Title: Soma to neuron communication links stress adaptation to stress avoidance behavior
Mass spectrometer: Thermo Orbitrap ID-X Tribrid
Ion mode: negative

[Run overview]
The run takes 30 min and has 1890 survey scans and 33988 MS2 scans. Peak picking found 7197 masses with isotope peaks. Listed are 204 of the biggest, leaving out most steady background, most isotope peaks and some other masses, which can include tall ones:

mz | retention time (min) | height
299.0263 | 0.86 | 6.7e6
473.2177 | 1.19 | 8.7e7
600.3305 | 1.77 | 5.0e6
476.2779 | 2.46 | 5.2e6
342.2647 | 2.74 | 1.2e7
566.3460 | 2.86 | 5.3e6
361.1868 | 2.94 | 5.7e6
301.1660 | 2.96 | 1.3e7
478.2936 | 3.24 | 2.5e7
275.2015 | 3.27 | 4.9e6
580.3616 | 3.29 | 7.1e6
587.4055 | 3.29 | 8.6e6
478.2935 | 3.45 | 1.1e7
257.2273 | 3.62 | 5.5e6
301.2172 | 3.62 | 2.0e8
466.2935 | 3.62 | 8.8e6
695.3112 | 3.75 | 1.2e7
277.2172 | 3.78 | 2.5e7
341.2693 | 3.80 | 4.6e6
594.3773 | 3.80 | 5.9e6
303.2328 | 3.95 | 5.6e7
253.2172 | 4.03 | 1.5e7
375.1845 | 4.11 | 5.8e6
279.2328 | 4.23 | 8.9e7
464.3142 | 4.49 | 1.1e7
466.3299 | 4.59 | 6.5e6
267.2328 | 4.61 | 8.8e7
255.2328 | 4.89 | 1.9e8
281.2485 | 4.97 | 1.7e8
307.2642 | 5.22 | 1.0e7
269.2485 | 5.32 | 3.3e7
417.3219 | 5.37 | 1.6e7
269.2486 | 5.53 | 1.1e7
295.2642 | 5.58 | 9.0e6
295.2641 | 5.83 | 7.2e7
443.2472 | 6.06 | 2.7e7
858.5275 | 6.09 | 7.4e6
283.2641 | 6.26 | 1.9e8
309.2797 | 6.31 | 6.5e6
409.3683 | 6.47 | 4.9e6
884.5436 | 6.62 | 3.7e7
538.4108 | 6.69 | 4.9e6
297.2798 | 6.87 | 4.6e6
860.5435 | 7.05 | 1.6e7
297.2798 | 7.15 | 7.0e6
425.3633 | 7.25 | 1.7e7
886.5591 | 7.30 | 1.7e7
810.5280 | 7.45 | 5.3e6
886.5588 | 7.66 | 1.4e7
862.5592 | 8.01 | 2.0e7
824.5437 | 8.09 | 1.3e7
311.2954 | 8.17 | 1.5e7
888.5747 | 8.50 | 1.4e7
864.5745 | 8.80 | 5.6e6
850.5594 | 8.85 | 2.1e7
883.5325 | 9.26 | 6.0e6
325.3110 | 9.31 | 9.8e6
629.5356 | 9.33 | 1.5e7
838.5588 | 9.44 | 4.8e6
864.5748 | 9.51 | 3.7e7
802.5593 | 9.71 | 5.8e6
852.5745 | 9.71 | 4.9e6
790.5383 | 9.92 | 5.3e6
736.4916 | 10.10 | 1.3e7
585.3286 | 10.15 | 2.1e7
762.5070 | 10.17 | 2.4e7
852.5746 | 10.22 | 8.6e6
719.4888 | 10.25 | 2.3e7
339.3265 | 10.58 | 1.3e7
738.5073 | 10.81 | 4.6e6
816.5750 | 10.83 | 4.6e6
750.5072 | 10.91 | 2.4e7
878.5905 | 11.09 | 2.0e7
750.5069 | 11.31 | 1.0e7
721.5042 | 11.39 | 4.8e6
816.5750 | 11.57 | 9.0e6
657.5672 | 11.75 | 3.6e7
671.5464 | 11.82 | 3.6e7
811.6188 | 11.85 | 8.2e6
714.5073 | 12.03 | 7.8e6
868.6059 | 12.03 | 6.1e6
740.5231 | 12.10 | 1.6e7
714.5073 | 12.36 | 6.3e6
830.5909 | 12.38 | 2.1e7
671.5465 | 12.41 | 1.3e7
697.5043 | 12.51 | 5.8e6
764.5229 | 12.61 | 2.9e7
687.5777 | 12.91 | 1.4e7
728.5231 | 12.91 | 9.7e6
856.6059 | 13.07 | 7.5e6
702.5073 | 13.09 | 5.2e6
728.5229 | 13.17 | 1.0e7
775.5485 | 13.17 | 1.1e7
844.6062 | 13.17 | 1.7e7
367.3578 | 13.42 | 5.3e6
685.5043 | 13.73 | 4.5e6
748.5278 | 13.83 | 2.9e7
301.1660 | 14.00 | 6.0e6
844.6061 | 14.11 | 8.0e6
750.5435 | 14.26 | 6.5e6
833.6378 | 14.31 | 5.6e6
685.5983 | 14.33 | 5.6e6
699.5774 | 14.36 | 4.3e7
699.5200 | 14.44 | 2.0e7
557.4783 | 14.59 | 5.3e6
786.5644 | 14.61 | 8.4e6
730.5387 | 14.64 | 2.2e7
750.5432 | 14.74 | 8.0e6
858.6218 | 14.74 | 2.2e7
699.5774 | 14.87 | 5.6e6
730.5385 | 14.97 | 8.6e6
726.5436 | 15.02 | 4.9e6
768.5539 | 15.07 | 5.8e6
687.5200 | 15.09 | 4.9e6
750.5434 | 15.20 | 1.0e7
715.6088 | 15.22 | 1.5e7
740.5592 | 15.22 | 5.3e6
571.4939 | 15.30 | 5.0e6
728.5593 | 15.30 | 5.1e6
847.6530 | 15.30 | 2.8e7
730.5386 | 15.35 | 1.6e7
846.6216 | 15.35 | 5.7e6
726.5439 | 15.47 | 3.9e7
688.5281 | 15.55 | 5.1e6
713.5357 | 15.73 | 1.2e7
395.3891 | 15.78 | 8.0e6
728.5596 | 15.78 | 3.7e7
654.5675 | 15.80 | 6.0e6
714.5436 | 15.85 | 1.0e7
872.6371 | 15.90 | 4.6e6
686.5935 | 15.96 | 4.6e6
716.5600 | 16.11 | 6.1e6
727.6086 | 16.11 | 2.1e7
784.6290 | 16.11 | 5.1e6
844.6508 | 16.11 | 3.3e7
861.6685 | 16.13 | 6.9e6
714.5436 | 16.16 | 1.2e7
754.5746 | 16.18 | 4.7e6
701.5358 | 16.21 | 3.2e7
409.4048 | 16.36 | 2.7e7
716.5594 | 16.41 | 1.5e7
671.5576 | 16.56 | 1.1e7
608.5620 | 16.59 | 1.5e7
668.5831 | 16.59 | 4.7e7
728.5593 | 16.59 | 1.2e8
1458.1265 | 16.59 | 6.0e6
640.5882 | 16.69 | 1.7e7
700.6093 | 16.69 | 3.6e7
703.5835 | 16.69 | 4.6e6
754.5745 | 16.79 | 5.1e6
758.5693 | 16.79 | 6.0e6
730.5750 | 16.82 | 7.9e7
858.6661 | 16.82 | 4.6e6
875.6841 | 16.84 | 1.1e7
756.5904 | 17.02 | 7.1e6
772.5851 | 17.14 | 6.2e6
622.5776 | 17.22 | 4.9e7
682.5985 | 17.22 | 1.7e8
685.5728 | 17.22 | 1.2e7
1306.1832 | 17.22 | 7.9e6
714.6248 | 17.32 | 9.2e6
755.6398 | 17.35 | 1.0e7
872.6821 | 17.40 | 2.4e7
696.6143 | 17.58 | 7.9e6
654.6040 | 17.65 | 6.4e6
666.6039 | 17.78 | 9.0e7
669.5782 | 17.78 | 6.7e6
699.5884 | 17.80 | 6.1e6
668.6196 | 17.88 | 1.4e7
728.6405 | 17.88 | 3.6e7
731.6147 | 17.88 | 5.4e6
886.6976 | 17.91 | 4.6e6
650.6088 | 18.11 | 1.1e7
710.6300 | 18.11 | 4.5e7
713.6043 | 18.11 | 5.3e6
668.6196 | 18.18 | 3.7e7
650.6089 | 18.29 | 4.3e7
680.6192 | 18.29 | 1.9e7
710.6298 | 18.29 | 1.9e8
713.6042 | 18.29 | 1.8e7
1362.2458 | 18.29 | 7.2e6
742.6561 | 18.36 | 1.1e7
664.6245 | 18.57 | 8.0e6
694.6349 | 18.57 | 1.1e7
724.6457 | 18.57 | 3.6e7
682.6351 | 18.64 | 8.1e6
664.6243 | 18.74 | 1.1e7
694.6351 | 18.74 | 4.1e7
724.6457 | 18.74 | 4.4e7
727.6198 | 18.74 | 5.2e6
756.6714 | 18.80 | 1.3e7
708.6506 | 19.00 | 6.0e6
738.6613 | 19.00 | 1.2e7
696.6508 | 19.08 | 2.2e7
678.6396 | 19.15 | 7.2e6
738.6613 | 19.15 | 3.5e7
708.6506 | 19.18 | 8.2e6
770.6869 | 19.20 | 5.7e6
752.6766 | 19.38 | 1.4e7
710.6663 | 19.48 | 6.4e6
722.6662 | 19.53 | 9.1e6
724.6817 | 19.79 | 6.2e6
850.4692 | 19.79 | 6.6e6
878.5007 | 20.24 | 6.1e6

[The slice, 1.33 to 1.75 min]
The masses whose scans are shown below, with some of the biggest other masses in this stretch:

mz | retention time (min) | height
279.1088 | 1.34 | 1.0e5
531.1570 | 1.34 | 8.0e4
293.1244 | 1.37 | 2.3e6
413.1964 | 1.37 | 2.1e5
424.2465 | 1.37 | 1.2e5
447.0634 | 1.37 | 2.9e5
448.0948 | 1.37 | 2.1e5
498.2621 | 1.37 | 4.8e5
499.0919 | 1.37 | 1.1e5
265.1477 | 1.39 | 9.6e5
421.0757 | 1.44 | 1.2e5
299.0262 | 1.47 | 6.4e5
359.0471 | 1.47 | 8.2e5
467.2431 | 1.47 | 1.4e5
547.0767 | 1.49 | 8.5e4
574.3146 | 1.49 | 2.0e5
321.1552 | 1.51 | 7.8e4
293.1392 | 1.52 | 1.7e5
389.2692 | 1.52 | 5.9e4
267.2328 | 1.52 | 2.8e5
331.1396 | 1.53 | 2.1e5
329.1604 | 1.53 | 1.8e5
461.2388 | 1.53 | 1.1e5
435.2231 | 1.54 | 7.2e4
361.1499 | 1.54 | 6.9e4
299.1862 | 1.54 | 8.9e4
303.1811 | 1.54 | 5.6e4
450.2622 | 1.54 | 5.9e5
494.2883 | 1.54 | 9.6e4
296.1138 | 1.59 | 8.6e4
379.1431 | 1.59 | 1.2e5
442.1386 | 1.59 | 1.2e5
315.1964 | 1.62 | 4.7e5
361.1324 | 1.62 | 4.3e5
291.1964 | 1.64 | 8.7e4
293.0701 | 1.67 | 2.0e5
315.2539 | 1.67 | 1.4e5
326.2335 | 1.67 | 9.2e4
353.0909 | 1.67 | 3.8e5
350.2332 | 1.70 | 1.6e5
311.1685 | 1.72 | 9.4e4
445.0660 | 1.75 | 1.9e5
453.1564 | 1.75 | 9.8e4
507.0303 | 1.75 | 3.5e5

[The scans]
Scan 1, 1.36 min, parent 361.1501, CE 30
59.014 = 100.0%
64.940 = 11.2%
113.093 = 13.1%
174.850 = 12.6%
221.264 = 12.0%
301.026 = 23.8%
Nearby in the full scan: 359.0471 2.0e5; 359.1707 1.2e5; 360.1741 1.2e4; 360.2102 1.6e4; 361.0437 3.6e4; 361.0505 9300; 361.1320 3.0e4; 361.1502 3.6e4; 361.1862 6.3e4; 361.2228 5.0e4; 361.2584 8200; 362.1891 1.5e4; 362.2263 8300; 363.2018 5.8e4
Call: Ion formula probably C16H25O9-. This scan alone may not settle the call. The spectrum may be mixed.
Assigned peaks:
  m/z 59.014 C2H3O2-

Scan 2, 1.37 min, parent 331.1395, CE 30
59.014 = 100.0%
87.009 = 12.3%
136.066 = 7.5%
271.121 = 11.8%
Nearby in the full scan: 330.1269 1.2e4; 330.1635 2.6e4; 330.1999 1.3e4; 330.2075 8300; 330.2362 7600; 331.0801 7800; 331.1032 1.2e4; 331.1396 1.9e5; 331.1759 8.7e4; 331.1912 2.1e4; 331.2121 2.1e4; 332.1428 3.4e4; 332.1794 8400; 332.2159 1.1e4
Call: Ion formula C15H23O8-; adduct and structure open.
Assigned peaks:
  m/z 87.009 C3H3O3-
  m/z 59.014 C2H3O2-

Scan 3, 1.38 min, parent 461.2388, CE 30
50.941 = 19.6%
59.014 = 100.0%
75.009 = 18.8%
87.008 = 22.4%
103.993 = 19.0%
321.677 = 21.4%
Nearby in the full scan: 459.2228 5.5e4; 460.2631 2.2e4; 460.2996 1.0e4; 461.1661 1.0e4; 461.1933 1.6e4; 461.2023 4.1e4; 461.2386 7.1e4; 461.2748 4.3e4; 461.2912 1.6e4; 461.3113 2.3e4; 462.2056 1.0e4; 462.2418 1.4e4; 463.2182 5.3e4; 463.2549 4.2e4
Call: Ion formula probably C22H37O10-. The spectrum may be mixed.
Assigned peaks:
  m/z 87.008 C3H3O3-
  m/z 75.009 C2H3O3-
  m/z 59.014 C2H3O2-

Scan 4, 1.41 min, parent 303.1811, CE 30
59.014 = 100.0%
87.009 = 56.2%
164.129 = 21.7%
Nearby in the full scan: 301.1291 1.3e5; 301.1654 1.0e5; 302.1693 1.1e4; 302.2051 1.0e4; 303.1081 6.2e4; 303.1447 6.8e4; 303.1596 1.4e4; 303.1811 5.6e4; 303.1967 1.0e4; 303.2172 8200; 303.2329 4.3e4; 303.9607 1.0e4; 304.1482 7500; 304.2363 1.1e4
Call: Ion formula C15H27O6-; adduct and structure open.
Assigned peaks:
  m/z 87.009 C3H3O3-
  m/z 59.014 C2H3O2-

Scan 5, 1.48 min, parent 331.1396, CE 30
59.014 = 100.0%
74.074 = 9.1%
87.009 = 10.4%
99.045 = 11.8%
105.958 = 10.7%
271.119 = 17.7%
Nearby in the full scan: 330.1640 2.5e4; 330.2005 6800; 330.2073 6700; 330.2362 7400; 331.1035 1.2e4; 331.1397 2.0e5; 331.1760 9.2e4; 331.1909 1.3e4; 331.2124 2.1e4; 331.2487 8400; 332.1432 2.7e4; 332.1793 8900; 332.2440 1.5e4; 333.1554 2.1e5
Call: Ion formula C15H23O8-; adduct and structure open.
Assigned peaks:
  m/z 271.119 C13H19O6- (loss of C2H4O2)
  m/z 99.045 C5H7O2-
  m/z 87.009 C3H3O3-
  m/z 59.014 C2H3O2-

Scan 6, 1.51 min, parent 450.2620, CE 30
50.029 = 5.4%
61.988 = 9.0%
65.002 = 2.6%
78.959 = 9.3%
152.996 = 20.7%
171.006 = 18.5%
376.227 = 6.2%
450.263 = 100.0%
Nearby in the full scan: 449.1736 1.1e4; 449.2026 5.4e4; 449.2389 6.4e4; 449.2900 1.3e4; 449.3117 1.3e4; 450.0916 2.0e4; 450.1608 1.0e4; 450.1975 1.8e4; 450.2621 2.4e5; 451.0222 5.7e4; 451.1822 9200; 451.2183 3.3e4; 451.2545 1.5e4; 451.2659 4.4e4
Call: Ion formula probably C21H41NO7P-. Class: Glycerophospholipids.
Assigned peaks:
  m/z 450.263 C21H41NO7P- precursor
  m/z 171.006 C3H8O6P-
  m/z 152.996 C3H6O5P-
  m/z 78.959 O3P-

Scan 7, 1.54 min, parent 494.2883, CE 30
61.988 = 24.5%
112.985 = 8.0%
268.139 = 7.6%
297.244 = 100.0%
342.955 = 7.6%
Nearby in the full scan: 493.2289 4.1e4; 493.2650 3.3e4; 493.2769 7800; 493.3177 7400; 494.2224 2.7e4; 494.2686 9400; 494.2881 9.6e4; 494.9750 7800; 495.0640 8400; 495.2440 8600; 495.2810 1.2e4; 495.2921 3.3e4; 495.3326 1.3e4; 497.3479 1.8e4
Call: Ranked ion formulas (unconfirmed): C23H45NO8P- 0.74.

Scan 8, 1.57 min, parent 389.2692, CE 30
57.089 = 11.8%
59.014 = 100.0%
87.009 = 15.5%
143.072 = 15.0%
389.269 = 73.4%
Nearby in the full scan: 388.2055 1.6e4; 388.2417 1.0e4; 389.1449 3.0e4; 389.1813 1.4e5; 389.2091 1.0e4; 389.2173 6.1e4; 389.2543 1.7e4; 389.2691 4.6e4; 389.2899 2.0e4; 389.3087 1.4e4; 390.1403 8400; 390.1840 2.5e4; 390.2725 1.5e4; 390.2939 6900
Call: Ion formula C24H37O4-; adduct and structure open.
Assigned peaks:
  m/z 389.269 C24H37O4- precursor
  m/z 143.072 C7H11O3-
  m/z 87.009 C3H3O3-
  m/z 59.014 C2H3O2-

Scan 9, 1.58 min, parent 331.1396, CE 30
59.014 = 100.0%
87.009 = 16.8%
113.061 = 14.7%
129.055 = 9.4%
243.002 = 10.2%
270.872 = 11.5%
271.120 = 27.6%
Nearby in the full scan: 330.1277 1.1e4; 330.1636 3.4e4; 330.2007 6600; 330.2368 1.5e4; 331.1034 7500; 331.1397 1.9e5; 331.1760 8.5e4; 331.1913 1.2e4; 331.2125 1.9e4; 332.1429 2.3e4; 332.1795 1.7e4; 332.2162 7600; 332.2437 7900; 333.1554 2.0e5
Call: Ion formula C15H23O8-; adduct and structure open.
Assigned peaks:
  m/z 129.055 C6H9O3-
  m/z 113.061 C6H9O2-
  m/z 87.009 C3H3O3-
  m/z 59.014 C2H3O2-

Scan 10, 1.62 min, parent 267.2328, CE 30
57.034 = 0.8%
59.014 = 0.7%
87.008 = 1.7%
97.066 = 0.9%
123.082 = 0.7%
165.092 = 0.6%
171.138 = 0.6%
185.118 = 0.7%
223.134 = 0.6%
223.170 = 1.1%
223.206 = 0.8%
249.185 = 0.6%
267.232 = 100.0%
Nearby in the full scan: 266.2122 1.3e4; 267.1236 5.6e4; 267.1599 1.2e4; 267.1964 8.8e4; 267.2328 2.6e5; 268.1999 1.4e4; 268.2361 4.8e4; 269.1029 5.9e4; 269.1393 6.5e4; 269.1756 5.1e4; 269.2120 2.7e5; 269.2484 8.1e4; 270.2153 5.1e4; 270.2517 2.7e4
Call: C17H31O2-; most likely C17H32O2 as [M-H]-. No structure assigned.
Assigned peaks:
  m/z 267.232 C17H31O2- precursor
  m/z 223.206 C15H27O- (loss of C2H4O)
  m/z 223.170 C14H23O2- (loss of C3H8)
  m/z 171.138 C10H19O2- (loss of C7H12)
  m/z 123.082 C8H11O- (loss of C9H20O)
  m/z 97.066 C6H9O- (loss of C11H22O)
  m/z 59.014 C2H3O2-
  m/z 57.034 C3H5O-

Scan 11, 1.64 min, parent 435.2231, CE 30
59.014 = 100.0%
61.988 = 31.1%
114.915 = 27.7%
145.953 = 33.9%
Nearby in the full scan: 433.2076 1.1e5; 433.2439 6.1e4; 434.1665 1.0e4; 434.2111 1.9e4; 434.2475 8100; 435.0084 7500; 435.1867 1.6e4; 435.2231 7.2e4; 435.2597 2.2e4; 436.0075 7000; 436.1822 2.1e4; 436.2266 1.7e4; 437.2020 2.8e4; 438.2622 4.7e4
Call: Ion formula probably C20H35O10-.
Assigned peaks:
  m/z 59.014 C2H3O2-

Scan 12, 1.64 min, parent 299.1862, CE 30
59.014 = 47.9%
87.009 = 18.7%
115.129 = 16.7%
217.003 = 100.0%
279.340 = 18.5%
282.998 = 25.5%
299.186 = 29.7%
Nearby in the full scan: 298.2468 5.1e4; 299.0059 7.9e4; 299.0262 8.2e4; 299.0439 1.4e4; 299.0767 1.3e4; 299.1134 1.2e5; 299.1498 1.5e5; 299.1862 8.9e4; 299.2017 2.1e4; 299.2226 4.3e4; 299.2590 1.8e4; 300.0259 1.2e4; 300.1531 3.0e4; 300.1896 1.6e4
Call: Ion formula probably C16H27O5-. This scan alone may not settle the call. The spectrum may be mixed.

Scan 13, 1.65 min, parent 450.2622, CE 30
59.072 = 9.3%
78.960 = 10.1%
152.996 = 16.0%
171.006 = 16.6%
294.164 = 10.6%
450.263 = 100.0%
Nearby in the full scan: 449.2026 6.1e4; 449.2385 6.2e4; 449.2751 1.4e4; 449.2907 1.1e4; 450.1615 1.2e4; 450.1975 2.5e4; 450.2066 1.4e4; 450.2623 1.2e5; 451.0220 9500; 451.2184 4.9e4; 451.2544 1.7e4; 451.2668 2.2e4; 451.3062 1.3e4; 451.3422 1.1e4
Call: Ion formula probably C21H41NO7P-.
Possible structures for C21H42NO7P [M-H]- (probability):
  0.18 [(2R)-2-aminooxy-3-phosphonooxypropyl] (Z)-octadec-9-enoate, CCCCCCCCC=CCCCCCCCC(=O)OCC(COP(=O)(O)O)ON
  0.82 none of these
Assigned peaks:
  m/z 450.263 C21H41NO7P- precursor
  m/z 171.006 C3H8O6P-
  m/z 152.996 C3H6O5P-
  m/z 78.960 O3P-

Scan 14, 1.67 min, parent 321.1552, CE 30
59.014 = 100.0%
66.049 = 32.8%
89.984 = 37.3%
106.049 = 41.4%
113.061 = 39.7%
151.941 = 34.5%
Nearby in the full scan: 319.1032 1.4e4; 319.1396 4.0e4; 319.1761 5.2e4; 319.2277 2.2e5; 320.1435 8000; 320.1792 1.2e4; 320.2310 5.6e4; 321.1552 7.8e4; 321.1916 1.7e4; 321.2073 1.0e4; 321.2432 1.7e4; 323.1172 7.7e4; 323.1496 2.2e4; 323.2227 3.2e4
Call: Ion formula probably C14H25O8-. This scan alone may not settle the call. Much of the strong signal is not assigned to this ion.

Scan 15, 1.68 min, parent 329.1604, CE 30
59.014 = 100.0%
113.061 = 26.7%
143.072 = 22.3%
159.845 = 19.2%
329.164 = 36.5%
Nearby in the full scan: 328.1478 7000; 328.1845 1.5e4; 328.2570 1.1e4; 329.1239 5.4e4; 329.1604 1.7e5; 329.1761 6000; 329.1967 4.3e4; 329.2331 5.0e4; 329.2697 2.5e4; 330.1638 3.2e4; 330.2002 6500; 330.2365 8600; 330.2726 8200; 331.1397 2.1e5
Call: Ion formula probably C16H25O7-. The spectrum may be mixed.
Assigned peaks:
  m/z 329.164 C16H25O7- precursor
  m/z 143.072 C7H11O3- (loss of C9H14O4)
  m/z 113.061 C6H9O2-
  m/z 59.014 C2H3O2-

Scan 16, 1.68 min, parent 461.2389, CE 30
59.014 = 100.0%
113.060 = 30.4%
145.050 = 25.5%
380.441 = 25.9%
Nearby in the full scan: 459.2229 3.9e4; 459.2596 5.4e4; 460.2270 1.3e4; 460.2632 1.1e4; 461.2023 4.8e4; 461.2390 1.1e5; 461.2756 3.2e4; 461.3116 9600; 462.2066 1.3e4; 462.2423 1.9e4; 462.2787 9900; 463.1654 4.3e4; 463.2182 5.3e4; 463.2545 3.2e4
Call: Ion formula C22H37O10-; adduct and structure open. This scan alone may not settle the call.
Assigned peaks:
  m/z 145.050 C6H9O4-
  m/z 113.060 C6H9O2-
  m/z 59.014 C2H3O2-

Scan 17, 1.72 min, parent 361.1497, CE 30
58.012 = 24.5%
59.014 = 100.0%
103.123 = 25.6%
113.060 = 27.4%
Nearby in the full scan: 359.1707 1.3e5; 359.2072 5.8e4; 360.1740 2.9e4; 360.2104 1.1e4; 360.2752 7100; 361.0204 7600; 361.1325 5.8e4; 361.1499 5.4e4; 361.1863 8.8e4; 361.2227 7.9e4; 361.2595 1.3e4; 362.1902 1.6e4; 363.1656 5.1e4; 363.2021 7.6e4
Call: Ion formula probably C16H25O9-. The spectrum may be mixed.
Assigned peaks:
  m/z 113.060 C6H9O2-
  m/z 59.014 C2H3O2-

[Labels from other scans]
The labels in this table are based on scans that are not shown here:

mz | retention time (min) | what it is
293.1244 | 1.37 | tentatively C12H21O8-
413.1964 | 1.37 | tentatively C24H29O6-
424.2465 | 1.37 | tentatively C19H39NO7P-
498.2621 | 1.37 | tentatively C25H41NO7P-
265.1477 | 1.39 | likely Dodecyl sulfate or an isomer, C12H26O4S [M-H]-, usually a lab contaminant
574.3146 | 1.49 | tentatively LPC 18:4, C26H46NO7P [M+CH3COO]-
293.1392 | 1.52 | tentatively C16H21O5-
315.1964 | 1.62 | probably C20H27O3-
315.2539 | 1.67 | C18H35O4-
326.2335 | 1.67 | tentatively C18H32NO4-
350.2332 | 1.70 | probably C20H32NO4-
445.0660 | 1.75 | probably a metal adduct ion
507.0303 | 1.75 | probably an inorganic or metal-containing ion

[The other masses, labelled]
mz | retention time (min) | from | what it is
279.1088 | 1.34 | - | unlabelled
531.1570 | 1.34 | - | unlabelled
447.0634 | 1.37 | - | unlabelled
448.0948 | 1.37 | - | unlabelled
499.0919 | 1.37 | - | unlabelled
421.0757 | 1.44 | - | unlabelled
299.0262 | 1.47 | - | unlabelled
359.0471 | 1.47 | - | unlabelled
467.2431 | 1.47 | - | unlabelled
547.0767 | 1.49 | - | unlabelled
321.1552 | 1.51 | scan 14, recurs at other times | tentatively C14H25O8- (the spectrum may be mixed) (perhaps background, or a peak's tail)
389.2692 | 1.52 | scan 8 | C24H37O4-
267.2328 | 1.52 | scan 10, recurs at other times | probably C17H32O2 [M-H]- (perhaps background, or a peak's tail)
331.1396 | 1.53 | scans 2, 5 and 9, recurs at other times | C15H23O8- (perhaps background, or a peak's tail)
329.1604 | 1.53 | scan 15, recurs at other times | tentatively C16H25O7- (the spectrum may be mixed) (perhaps background, or a peak's tail)
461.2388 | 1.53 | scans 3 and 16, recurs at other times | tentatively C22H37O10- (the spectrum may be mixed) (perhaps background, or a peak's tail)
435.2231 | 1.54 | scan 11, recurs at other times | tentatively C20H35O10- (perhaps background, or a peak's tail)
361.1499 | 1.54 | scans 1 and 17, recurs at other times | tentatively C16H25O9- (the spectrum may be mixed) (perhaps background, or a peak's tail)
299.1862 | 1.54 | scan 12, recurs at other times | tentatively C16H27O5- (the spectrum may be mixed) (perhaps background, or a peak's tail)
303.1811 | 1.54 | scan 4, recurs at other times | C15H27O6- (perhaps background, or a peak's tail)
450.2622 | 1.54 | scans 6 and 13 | tentatively C21H41NO7P-
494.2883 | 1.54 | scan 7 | unlabelled
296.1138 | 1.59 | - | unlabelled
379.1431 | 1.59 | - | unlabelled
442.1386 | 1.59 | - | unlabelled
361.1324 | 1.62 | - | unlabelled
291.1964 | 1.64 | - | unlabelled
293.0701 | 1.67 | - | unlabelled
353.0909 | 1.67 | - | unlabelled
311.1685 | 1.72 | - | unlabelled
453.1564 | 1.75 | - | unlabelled